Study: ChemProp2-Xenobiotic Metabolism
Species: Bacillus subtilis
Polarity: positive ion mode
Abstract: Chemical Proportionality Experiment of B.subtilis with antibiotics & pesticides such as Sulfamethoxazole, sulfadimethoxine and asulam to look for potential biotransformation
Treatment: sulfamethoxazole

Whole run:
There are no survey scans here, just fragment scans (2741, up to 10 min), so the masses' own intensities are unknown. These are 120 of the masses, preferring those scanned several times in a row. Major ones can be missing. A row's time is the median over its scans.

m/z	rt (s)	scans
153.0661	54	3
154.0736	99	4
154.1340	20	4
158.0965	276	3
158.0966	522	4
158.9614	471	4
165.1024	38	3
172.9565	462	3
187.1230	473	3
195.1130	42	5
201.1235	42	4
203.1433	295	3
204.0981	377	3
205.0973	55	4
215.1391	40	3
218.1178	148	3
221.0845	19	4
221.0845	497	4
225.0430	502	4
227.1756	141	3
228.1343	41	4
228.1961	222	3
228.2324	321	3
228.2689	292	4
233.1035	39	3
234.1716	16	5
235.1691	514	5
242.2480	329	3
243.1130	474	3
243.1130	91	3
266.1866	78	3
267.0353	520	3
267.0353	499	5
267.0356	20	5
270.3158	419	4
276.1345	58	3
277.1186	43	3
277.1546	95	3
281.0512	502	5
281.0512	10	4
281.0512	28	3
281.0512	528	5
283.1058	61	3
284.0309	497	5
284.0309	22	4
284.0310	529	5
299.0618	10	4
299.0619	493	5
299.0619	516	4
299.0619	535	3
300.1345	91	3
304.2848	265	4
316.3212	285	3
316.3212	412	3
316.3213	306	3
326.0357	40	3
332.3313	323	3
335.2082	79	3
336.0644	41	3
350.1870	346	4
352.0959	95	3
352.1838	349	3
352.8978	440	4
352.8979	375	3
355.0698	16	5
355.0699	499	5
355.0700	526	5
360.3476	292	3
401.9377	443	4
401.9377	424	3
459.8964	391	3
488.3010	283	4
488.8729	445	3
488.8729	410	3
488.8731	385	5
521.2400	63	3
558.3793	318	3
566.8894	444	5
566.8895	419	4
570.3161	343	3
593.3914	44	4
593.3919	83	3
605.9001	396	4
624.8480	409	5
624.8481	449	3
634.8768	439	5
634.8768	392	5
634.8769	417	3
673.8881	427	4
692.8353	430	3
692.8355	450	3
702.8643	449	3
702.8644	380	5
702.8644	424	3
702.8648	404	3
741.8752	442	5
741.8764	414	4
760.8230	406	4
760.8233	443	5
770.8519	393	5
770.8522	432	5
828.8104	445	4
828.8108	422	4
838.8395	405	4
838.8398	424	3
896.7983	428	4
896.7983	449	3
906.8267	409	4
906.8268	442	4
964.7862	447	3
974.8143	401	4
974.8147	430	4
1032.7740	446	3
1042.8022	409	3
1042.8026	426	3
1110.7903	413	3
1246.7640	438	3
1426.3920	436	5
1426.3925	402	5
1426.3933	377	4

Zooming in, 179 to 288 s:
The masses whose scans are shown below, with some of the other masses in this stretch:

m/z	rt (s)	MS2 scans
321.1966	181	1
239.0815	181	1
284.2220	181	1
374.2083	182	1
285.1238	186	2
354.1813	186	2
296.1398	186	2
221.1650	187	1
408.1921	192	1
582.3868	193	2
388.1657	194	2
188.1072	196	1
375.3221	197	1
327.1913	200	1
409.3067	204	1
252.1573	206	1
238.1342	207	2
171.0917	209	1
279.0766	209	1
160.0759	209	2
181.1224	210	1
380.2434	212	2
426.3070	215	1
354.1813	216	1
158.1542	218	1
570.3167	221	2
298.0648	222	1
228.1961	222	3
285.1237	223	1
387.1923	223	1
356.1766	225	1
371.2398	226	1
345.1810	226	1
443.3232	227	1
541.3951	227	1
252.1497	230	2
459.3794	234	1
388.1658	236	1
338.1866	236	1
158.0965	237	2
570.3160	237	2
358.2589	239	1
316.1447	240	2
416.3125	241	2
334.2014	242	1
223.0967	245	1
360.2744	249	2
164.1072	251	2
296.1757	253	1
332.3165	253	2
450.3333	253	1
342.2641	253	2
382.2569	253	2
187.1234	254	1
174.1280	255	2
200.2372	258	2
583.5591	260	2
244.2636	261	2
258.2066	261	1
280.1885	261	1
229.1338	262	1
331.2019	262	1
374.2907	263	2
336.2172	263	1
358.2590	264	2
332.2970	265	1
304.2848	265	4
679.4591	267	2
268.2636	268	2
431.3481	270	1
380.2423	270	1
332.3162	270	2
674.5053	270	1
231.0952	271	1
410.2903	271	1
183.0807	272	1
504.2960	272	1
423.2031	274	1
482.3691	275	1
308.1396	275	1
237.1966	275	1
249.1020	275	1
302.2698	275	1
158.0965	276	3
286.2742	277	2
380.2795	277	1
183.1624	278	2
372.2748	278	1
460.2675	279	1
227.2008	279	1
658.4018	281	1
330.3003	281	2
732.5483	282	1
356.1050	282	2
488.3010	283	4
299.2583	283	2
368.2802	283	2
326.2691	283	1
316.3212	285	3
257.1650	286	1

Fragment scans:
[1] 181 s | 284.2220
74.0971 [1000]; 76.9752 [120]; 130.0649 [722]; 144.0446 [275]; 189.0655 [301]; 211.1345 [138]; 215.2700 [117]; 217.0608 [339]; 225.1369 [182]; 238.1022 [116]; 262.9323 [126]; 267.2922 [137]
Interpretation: Ion formula probably C16H30NO3+. A better scan would help confirm this.

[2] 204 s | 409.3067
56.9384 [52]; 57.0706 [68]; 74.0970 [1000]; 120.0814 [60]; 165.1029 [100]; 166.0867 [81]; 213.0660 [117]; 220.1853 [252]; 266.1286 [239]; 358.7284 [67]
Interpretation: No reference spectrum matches. Ranked ion formulas (unconfirmed): C23H41N2O4+, score 0.56. If right, neutral C23H40N2O4, [M+H]+. Under C23H41N2O4+: fragment formulas: 166.0867 C9H12NO2+, 165.1029 C9H13N2O+, 120.0814 C8H10N+, 74.0970 C4H12N+, 57.0706 C4H9+.

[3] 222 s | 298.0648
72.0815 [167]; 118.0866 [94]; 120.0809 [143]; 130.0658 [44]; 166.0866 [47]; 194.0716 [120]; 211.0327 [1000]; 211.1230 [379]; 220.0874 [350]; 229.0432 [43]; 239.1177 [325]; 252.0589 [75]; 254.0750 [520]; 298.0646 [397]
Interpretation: Ion formula probably C15H12N3O2S+.
Assigned peaks: 298.0646 C15H12N3O2S+ (precursor) | 254.0750 C14H12N3S+ (CO2 lost) | 252.0589 C14H10N3S+ (CH2O2 lost) | 229.0432 C12H9N2OS+ (C3H3NO lost) | 220.0874 C14H10N3+ (CH2O2S lost) | 211.0327 C12H7N2S+ (C3H5NO2 lost) | 194.0716 C12H8N3+ | 130.0658 C9H8N+

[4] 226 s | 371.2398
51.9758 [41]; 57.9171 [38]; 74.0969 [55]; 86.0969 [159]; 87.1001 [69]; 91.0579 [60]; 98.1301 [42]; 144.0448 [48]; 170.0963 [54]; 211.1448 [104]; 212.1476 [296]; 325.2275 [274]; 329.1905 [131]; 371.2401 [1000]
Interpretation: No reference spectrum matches. No confident formula. Fragments with one fitting formula: 86.0969 C5H12N+, 74.0969 C4H12N+. Often a marker: 86.0969 (leucine or isoleucine immonium); isomers are possible.

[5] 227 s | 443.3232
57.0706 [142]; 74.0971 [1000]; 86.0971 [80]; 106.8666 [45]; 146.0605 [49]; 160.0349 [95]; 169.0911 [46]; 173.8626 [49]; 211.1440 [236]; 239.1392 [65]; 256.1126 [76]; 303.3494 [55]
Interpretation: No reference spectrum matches. Ranked ion formulas (unconfirmed): C22H43N4O5+, score 0.12. Fragments with one fitting formula: 86.0971 C5H12N+, 74.0971 C4H12N+.

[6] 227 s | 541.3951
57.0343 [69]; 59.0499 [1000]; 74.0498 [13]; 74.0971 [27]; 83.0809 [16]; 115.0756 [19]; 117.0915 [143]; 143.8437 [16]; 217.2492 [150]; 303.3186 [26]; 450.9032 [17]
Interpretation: Likely PPG (9), CC(O)COC(C)COC(C)COC(C)COC(C)COC(C)COC(C)COC(C)COC(C)CO (C27H56O10, [M+H]+). Class: Organooxygen compounds.
Assigned peaks: 117.0915 C6H13O2+ | 59.0499 C3H7O+ | 57.0343 C3H5O+
Candidates for C27H56O10 [M+H]+, with the chance of each: PPG (9), CC(O)COC(C)COC(C)COC(C)COC(C)COC(C)COC(C)COC(C)COC(C)CO, p=0.70 | something else, p=0.30

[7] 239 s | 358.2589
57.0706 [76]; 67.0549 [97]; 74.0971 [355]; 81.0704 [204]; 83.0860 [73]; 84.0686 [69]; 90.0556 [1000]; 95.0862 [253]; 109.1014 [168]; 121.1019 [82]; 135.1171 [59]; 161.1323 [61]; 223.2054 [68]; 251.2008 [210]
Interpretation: Ion C19H36NO5+, likely [M+H]+ of C19H35NO5; structure open.
Assigned peaks: 251.2008 C16H27O2+ | 223.2054 C15H27O+ | 161.1323 C12H17+ | 135.1171 C10H15+ | 121.1019 C9H13+ | 109.1014 C8H13+ | 95.0862 C7H11+ | 90.0556 C3H8NO2+ | 83.0860 C6H11+ | 81.0704 C6H9+ | 74.0971 C4H12N+ | 67.0549 C5H7+ | 57.0706 C4H9+
Candidates for C19H35NO5 [M+H]+, with the chance of each: 16-[[(1S)-1-carboxyethyl]amino]-16-oxohexadecanoic acid, CC(NC(=O)CCCCCCCCCCCCCCC(=O)O)C(=O)O (in silico), p=0.06 | CC(NC(=O)CCCCCCCCC(=O)CCCCCCO)C(=O)O (in silico), p=0.06 | something else, p=0.88

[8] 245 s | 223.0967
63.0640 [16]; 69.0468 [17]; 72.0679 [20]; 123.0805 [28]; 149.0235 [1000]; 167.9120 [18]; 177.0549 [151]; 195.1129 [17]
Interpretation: Likely Diethyl phthalate, CCOC(=O)c1ccccc1C(=O)OCC (C12H14O4, [M+H]+).
Assigned peaks: 177.0549 C10H9O3+ (C2H6O lost) | 149.0235 C8H5O3+ (C4H10O lost)
Candidates for C12H14O4 [M+H]+, with the chance of each: Diethyl phthalate, CCOC(=O)c1ccccc1C(=O)OCC, p=0.84 | something else, p=0.16

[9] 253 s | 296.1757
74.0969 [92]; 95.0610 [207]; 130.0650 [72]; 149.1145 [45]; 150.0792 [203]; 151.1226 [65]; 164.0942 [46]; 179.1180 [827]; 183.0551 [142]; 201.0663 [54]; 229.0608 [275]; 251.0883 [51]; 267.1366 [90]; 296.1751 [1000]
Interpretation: Ion C18H22N3O+, likely [M+H]+ of C18H21N3O; structure open.
Assigned peaks: 296.1751 C18H22N3O+ (precursor) | 267.1366 C16H17N3O+• | 183.0551 C11H7N2O+ | 179.1180 C10H15N2O+ | 151.1226 C9H15N2+ | 150.0792 C8H10N2O+• | 130.0650 C9H8N+ | 95.0610 C5H7N2+ | 74.0969 C4H12N+
Candidates for C18H21N3O [M+H]+, with the chance of each: CCC(C)c1nc(C)c(Cc2c[nH]c3ccccc23)[nH]c1=O (in silico), p=0.13 | something else, p=0.87

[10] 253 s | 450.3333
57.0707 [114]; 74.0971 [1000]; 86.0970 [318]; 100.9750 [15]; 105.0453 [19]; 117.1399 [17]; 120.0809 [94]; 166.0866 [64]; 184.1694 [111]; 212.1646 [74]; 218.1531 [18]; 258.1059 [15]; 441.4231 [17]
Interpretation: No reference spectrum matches. Ranked ion formulas (unconfirmed): C25H44N3O4+, score 0.89. If right, neutral C25H43N3O4, [M+H]+. Under C25H44N3O4+: assigned ions: 212.1646 C12H22NO2+, 184.1694 C11H22NO+, 166.0866 C9H12NO2+, 120.0809 C8H10N+, 86.0970 C5H12N+, 74.0971 C4H12N+, 57.0707 C4H9+.

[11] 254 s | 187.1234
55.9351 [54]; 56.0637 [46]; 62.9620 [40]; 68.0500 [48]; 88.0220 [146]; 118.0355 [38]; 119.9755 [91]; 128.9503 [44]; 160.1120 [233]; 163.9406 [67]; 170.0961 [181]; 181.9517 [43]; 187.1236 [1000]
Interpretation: Ion formula probably C12H15N2+.

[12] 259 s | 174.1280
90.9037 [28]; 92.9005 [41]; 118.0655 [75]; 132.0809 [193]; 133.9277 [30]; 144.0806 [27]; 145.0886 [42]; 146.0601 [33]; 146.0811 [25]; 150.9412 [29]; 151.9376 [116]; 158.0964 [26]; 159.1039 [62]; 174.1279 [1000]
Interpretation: Likely 2,2,4-Trimethyl-1,2-dihydroquinoline, CC1=CC(C)(C)Nc2ccccc21 (C12H15N, [M+H]+). Class: Quinolines and derivatives.
Assigned peaks: 174.1279 C12H16N+ (precursor) | 159.1039 C11H13N+• | 158.0964 C11H12N+ (CH4 lost) | 145.0886 C10H11N+• | 144.0806 C10H10N+ (C2H6 lost) | 132.0809 C9H10N+ (C3H6 lost) | 118.0655 C8H8N+ (C4H8 lost)
Candidates for C12H15N [M+H]+, with the chance of each: 2,2,4-Trimethyl-1,2-dihydroquinoline, CC1=CC(C)(C)Nc2ccccc21, p=0.81 | something else, p=0.19

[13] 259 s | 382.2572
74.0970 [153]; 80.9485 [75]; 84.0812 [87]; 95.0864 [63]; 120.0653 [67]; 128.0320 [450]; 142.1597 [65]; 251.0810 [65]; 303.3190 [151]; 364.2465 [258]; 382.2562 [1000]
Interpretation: Ion formula probably C19H37NNaO5+.
Assigned peaks: 382.2562 C19H37NNaO5+ (precursor) | 364.2465 C19H35NNaO4+ (H2O lost) | 142.1597 C9H20N+ | 128.0320 C3H7NNaO3+ | 120.0653 C4H10NO3+ | 95.0864 C7H11+ | 84.0812 C5H10N+ | 74.0970 C4H12N+
Candidates for C19H37NO5 [M+Na]+, with the chance of each: 3-hydroxyhexadecanoyl serine, CCCCCCCCCCCCCC(O)CC(=O)NC(CO)C(=O)O (in silico), p=0.15 | something else, p=0.85

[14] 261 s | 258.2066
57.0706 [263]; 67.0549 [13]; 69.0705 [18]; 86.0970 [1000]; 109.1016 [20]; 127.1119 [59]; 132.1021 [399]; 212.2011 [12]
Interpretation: Level 2: Leu-C8:0 | C14H27NO3 | [M+H]+ | CCCCCCCC(=O)NC(CC(C)C)C(=O)O Stereochemistry is not determined.
Assigned peaks: 212.2011 C13H26NO+ (CH2O2 lost) | 132.1021 C6H14NO2+ | 127.1119 C8H15O+ | 109.1016 C8H13+ | 86.0970 C5H12N+ | 69.0705 C5H9+ | 67.0549 C5H7+ | 57.0706 C4H9+

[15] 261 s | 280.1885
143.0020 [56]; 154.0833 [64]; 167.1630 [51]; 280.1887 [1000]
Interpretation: Appears at about the same time as scan 14, and the two masses fit one molecule, C14H27NO3, as [M+H]+ there and [M+Na]+ here. That would make the ion C14H27NNaO3+.

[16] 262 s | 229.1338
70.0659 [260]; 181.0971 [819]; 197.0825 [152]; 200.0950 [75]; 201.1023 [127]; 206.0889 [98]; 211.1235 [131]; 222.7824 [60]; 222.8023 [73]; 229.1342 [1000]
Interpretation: Composition C14H17N2O+; not identified further. A better scan would help confirm this.

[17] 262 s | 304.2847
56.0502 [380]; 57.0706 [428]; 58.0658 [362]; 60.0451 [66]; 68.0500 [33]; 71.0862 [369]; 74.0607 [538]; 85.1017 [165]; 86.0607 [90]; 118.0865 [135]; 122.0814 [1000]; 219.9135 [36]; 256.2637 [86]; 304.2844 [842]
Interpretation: Tentatively N,N-bis(2-hydroxyethyl)tridecan-1-amine oxide, CCCCCCCCCCCCC[N+]([O-])(CCO)CCO or a related isomer (C17H37NO3, [M+H]+).
Assigned peaks: 304.2844 C17H38NO3+ (precursor) | 256.2637 C16H34NO+ (CH4O2 lost) | 122.0814 C4H12NO3+ | 118.0865 C5H12NO2+ | 86.0607 C4H8NO+ | 85.1017 C6H13+ | 74.0607 C3H8NO+ | 71.0862 C5H11+ | 60.0451 C2H6NO+ | 58.0658 C3H8N+ | 57.0706 C4H9+ | 56.0502 C3H6N+

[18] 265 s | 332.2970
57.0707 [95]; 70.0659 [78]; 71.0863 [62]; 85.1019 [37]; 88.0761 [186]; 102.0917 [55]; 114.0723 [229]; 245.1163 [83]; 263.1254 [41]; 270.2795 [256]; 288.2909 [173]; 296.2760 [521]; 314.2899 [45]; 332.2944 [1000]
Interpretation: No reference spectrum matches. No confident formula. Mass differences fit 2 H2O to 296.2760. Fragments with one fitting formula: 102.0917 C5H12NO+, 88.0761 C4H10NO+.

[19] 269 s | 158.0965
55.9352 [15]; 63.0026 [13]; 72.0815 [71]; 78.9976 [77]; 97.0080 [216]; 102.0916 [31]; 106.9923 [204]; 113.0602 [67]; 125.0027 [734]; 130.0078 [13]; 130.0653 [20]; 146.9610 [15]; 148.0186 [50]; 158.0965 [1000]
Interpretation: Ion formula probably C11H12N+. This spectrum alone may not be enough to confirm it. Some main peaks are unassigned, so the spectrum may be mixed.

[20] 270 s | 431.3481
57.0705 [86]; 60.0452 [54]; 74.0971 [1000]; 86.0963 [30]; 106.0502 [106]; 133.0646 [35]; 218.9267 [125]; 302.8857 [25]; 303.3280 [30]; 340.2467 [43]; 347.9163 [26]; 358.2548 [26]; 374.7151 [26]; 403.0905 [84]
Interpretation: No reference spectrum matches. Ranked ion formulas (unconfirmed): C23H47N2O5+, score 0.58. If right, neutral C23H46N2O5, [M+H]+. Under C23H47N2O5+: peaks explained: 106.0502 C3H8NO3+, 74.0971 C4H12N+, 60.0452 C2H6NO+, 57.0705 C4H9+.

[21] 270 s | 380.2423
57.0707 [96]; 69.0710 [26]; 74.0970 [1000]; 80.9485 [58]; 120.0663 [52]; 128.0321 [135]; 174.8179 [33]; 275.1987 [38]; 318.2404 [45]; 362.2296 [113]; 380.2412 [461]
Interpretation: Ion C19H35NNaO5+, likely [M+Na]+ of C19H35NO5; structure open.
Assigned peaks: 380.2412 C19H35NNaO5+ (precursor) | 318.2404 C18H33NNaO2+ (CH2O3 lost) | 128.0321 C3H7NNaO3+ | 120.0663 C4H10NO3+ | 74.0970 C4H12N+ | 57.0707 C4H9+
Candidates for C19H35NO5 [M+Na]+, with the chance of each: CCCCCCCCCCCCCC(=O)CC(=O)NC(CO)C(=O)O (in silico), p=0.09 | CCCCCCCC(=O)CCCCCCCC(=O)NC(CO)C(=O)O (in silico), p=0.05 | N-(2,3-dihydroxypropanoyl)-N-octanoyloctanamide, CCCCCCCC(=O)N(C(=O)CCCCCCC)C(=O)C(O)CO, p=0.03 | something else, p=0.83

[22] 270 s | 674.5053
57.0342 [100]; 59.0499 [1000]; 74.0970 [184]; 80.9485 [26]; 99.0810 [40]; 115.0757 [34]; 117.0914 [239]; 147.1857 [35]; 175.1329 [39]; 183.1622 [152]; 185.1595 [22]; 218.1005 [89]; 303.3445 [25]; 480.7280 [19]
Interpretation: Likely PPG (11), CC(O)COC(C)COC(C)COC(C)COC(C)COC(C)COC(C)COC(C)COC(C)COC(C)COC(C)CO (C33H68O12, [M+NH4]+). Class: Organooxygen compounds.
Assigned peaks: 117.0914 C6H13O2+ | 99.0810 C6H11O+ | 59.0499 C3H7O+ | 57.0342 C3H5O+
Candidates for C33H68O12 [M+NH4]+, with the chance of each: PPG (11), CC(O)COC(C)COC(C)COC(C)COC(C)COC(C)COC(C)COC(C)COC(C)COC(C)COC(C)CO, p=0.88 | something else, p=0.12

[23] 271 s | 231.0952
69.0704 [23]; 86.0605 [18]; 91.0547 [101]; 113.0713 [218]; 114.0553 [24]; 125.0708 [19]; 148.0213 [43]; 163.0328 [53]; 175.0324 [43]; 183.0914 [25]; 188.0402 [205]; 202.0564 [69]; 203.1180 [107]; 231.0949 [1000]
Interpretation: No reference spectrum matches. No confident formula. Mass differences fit CH4S to 183.0914, C4H8 to 175.0324, C5H8 to 163.0328. Fragments with one fitting formula: 91.0547 C7H7+, 86.0605 C4H8NO+. Often a marker: 91.0547 (benzyl or tropylium); isomers are possible.

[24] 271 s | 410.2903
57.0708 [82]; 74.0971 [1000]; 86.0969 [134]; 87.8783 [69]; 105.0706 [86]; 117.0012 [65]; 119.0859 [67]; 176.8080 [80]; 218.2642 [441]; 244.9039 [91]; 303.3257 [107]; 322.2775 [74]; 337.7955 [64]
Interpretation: Ion formula probably C23H40NO5+.
Assigned peaks: 119.0859 C9H11+ | 105.0706 C8H9+ | 86.0969 C5H12N+ | 74.0971 C4H12N+ | 57.0708 C4H9+

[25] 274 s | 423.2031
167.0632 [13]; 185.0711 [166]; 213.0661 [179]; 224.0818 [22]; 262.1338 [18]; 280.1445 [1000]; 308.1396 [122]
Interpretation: Tentatively CC(C)CC(NC(=O)c1cc2c(cn1)[nH]c1ccccc12)C(=O)N1CCCC1C(=O)O or a related isomer (C23H26N4O4, [M+H]+). Class: Carboxylic acids and derivatives.
Assigned peaks: 308.1396 C18H18N3O2+ | 280.1445 C17H18N3O+ | 213.0661 C12H9N2O2+ | 185.0711 C11H9N2O+

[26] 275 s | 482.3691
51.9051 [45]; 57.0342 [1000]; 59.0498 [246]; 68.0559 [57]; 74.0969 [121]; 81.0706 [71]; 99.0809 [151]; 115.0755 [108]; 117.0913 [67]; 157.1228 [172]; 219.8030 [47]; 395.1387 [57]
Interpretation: Ion C24H52NO8+, likely [M+NH4]+ of C24H48O8; structure open. Class: Organooxygen compounds.
Assigned peaks: 157.1228 C9H17O2+ | 117.0913 C6H13O2+ | 115.0755 C6H11O2+ | 99.0809 C6H11O+ | 81.0706 C6H9+ | 59.0498 C3H7O+ | 57.0342 C3H5O+
Candidates for C24H48O8 [M+NH4]+, with the chance of each: C=CCOCC(C)OCC(C)OCC(C)OCC(C)OCC(C)OCC(C)OCC(C)O (in silico), p=0.22 | something else, p=0.78

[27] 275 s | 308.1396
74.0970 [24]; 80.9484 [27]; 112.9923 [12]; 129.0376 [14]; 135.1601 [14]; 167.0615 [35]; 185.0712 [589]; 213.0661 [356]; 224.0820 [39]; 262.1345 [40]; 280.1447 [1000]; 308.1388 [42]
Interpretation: [M+H-H2O]+ of C18H19N3O3; probably CC(C)CC(NC(=O)c1cc2c(cn1)[nH]c1ccccc12)C(=O)O or a near isomer.
Assigned peaks: 308.1388 C18H18N3O2+ (precursor) | 280.1447 C17H18N3O+ (CO lost) | 262.1345 C17H16N3+ (CH2O2 lost) | 213.0661 C12H9N2O2+ (C6H9N lost) | 185.0712 C11H9N2O+

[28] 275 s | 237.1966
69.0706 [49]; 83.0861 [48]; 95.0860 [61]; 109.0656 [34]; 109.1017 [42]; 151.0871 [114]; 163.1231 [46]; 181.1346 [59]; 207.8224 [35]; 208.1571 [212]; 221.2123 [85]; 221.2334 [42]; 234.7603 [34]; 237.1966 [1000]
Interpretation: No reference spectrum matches. No confident formula. Mass differences fit C4H8 to 181.1346. Fragments with one fitting formula: 163.1231 C10H15N2+, 151.0871 C8H11N2O+, 109.1017 C8H13+, 95.0860 C7H11+, 83.0861 C6H11+.

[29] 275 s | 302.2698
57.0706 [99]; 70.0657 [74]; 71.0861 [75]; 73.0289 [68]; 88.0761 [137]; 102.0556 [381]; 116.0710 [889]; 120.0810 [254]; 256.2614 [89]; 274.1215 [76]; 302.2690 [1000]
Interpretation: [M+H]+ of C17H35NO3; probably CCCCCCCCCCCCCNC(C(=O)O)C(C)O or a near isomer.
Assigned peaks: 302.2690 C17H36NO3+ (precursor) | 120.0810 C8H10N+ | 116.0710 C5H10NO2+ | 102.0556 C4H8NO2+ | 88.0761 C4H10NO+ | 73.0289 C3H5O2+ | 71.0861 C5H11+ | 70.0657 C4H8N+ | 57.0706 C4H9+

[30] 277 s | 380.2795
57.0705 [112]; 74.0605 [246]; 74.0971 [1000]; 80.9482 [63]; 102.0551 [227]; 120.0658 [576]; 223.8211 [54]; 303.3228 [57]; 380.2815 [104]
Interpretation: Ion C22H38NO4+, likely [M+H]+ of C22H37NO4; structure open.
Assigned peaks: 380.2815 C22H38NO4+ (precursor) | 120.0658 C4H10NO3+ | 102.0551 C4H8NO2+ | 74.0971 C4H12N+ | 74.0605 C3H8NO+ | 57.0705 C4H9+

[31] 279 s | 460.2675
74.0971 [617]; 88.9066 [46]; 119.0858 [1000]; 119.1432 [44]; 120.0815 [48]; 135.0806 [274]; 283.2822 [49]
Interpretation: Ion formula probably C24H39NNaO6+. This ion alone may not settle the call.
Assigned peaks: 135.0806 C9H11O+ | 120.0815 C8H10N+ | 119.0858 C9H11+ | 74.0971 C4H12N+

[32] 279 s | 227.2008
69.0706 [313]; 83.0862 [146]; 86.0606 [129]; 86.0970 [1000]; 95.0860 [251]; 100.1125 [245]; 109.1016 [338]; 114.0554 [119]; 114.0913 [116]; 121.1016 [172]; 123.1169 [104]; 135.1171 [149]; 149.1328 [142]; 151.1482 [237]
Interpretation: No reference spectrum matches. No confident formula. Fragments with one fitting formula: 151.1482 C11H19+, 123.1169 C9H15+, 109.1016 C8H13+, 95.0860 C7H11+, 83.0862 C6H11+.

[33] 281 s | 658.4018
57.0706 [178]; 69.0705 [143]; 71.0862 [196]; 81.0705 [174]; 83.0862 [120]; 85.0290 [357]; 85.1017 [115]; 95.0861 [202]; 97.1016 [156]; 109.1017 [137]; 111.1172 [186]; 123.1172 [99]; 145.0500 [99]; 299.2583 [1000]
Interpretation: Ion formula probably C30H60NO14+.
Assigned peaks: 299.2583 C18H35O3+ | 145.0500 C6H9O4+ | 123.1172 C9H15+ | 111.1172 C8H15+ | 109.1017 C8H13+ | 97.1016 C7H13+ | 95.0861 C7H11+ | 85.1017 C6H13+ | 85.0290 C4H5O2+ | 83.0862 C6H11+ | 81.0705 C6H9+ | 71.0862 C5H11+ | 69.0705 C5H9+ | 57.0706 C4H9+

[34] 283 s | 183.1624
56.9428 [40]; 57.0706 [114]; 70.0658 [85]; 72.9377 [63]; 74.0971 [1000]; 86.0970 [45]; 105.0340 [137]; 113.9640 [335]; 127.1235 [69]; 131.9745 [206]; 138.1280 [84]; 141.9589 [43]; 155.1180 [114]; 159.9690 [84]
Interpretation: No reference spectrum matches. No confident formula. Fragments with one fitting formula: 138.1280 C9H16N+, 127.1235 C7H15N2+, 74.0971 C4H12N+.

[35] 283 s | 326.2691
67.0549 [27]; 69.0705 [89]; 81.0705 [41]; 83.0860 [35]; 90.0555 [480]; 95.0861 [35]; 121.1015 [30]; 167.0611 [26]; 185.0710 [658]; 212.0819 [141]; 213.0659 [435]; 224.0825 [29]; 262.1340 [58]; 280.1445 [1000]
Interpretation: Ion formula probably C19H36NO3+. Some main peaks are unassigned, so the spectrum may be mixed.

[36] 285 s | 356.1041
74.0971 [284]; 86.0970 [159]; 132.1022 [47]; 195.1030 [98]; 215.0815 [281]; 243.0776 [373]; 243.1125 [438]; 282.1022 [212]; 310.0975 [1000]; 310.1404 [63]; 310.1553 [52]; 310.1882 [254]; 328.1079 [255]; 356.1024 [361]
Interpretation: Ion formula probably C21H14N3O3+. A better scan would help confirm this.

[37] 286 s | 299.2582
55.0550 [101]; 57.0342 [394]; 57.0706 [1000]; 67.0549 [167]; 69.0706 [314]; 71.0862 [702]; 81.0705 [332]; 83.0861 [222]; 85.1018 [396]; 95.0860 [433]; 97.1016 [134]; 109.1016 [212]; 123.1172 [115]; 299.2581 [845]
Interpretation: Tentatively the lipid MG 15:0 (C18H36O4, [M+H-H2O]+).
Assigned peaks: 299.2581 C18H35O3+ (precursor) | 123.1172 C9H15+ | 109.1016 C8H13+ | 97.1016 C7H13+ | 95.0860 C7H11+ | 85.1018 C6H13+ | 83.0861 C6H11+ | 81.0705 C6H9+ | 71.0862 C5H11+ | 69.0706 C5H9+ | 67.0549 C5H7+ | 57.0706 C4H9+ | 57.0342 C3H5O+ | 55.0550 C4H7+

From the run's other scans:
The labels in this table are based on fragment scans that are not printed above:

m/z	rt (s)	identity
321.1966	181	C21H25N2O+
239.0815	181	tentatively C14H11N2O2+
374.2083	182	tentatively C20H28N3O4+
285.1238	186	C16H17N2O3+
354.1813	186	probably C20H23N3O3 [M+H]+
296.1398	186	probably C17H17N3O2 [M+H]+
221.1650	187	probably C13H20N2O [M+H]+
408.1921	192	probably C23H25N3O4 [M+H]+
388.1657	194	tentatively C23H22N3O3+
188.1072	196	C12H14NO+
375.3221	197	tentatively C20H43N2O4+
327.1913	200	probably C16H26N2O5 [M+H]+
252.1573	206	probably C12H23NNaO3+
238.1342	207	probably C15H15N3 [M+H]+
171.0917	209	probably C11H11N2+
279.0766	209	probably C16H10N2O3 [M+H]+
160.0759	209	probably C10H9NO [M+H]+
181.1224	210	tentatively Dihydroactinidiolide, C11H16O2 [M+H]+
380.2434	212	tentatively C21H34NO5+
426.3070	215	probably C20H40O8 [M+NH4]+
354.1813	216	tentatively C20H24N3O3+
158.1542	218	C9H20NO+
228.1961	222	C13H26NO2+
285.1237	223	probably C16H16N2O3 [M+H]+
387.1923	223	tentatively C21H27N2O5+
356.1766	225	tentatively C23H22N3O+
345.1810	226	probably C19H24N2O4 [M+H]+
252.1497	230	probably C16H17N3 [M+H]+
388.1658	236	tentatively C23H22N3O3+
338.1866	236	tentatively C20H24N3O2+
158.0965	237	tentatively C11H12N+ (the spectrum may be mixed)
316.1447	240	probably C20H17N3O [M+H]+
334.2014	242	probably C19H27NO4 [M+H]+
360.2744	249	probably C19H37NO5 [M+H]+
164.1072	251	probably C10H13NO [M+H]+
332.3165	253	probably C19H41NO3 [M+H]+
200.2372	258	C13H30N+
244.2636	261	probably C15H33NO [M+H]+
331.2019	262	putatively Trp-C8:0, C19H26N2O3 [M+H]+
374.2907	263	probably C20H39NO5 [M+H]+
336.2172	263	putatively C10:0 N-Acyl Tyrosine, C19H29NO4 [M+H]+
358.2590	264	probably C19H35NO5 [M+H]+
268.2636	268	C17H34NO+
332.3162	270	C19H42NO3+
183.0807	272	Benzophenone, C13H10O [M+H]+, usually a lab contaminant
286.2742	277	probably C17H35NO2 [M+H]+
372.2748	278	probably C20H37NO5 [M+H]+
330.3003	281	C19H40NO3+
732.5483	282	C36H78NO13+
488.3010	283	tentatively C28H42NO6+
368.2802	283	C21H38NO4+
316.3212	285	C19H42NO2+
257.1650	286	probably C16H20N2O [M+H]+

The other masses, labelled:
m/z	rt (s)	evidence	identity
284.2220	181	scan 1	tentatively C16H30NO3+
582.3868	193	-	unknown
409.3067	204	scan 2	unknown
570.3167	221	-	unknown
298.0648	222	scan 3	tentatively C15H12N3O2S+
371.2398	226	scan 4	unknown
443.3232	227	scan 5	unknown
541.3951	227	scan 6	likely PPG (9), C27H56O10 [M+H]+, usually a lab contaminant
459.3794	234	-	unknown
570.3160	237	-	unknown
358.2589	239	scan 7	probably C19H35NO5 [M+H]+
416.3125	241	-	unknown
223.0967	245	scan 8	likely Diethyl phthalate, C12H14O4 [M+H]+, usually a lab contaminant
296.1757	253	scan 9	probably C18H21N3O [M+H]+
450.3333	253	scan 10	unknown
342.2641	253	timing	probably [M+H-H2O]+ of the molecule that gives 360.2744 (C19H37NO5)
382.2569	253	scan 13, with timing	probably [M+Na]+ of the molecule that gives 360.2744 (C19H37NO5)
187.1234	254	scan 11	tentatively C12H15N2+
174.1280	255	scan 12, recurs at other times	likely 2,2,4-Trimethyl-1,2-dihydroquinoline, C12H15N [M+H]+, usually a lab contaminant (perhaps background, or a peak's tail)
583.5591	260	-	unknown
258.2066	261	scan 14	putatively Leu-C8:0 or an isomer, C14H27NO3 [M+H]+
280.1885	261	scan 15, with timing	probably [M+Na]+ of the molecule that gives 258.2066 (putatively Leu-C8:0 or an isomer)
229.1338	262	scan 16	probably C14H17N2O+
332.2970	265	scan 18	unknown
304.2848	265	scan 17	tentatively N,N-bis(2-hydroxyethyl)tridecan-1-amine oxide or an isomer, C17H37NO3 [M+H]+, usually a lab contaminant
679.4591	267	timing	probably [M+Na]+ of the molecule that gives 674.5053 (likely PPG (11)), usually a lab contaminant
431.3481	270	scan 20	unknown
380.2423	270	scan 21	probably C19H35NO5 [M+Na]+
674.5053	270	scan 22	likely PPG (11), C33H68O12 [M+NH4]+, usually a lab contaminant
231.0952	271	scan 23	unknown
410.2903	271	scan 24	tentatively C23H40NO5+
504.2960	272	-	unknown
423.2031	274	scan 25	tentatively CC(C)CC(NC(=O)c1cc2c(cn1)[nH]c1ccccc12)C(=O)N1CCCC1C(=O)O or an isomer, C23H26N4O4 [M+H]+
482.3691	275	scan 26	probably C24H48O8 [M+NH4]+
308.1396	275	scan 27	likely CC(C)CC(NC(=O)c1cc2c(cn1)[nH]c1ccccc12)C(=O)O or an isomer, C18H19N3O3 [M+H-H2O]+
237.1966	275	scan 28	unknown
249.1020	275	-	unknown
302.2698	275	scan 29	likely CCCCCCCCCCCCCNC(C(=O)O)C(C)O or an isomer, C17H35NO3 [M+H]+
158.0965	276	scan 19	tentatively C11H12N+ (the spectrum may be mixed)
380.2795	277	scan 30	probably C22H37NO4 [M+H]+
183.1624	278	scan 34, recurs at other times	unknown (perhaps background, or a peak's tail)
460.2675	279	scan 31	tentatively C24H39NNaO6+
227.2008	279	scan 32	unknown
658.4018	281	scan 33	tentatively C30H60NO14+
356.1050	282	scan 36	tentatively C21H14N3O3+
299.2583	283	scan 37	tentatively MG 15:0, C18H36O4 [M+H-H2O]+
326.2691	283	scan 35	tentatively C19H36NO3+ (the spectrum may be mixed)

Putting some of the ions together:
- At 249 s, 3 masses probably come from one molecule, C19H37NO5: 360.2744 [M+H]+, 382.2569 [M+Na]+ and 342.2641 [M+H-H2O]+.
- At 261 s, 2 masses probably come from one molecule, putatively Leu-C8:0 or an isomer (C14H27NO3): 258.2066 [M+H]+ and 280.1885 [M+Na]+.
- At 270 s, 2 masses probably come from one molecule, likely PPG (11) (C33H68O12), usually a lab contaminant: 674.5053 [M+NH4]+ and 679.4591 [M+Na]+.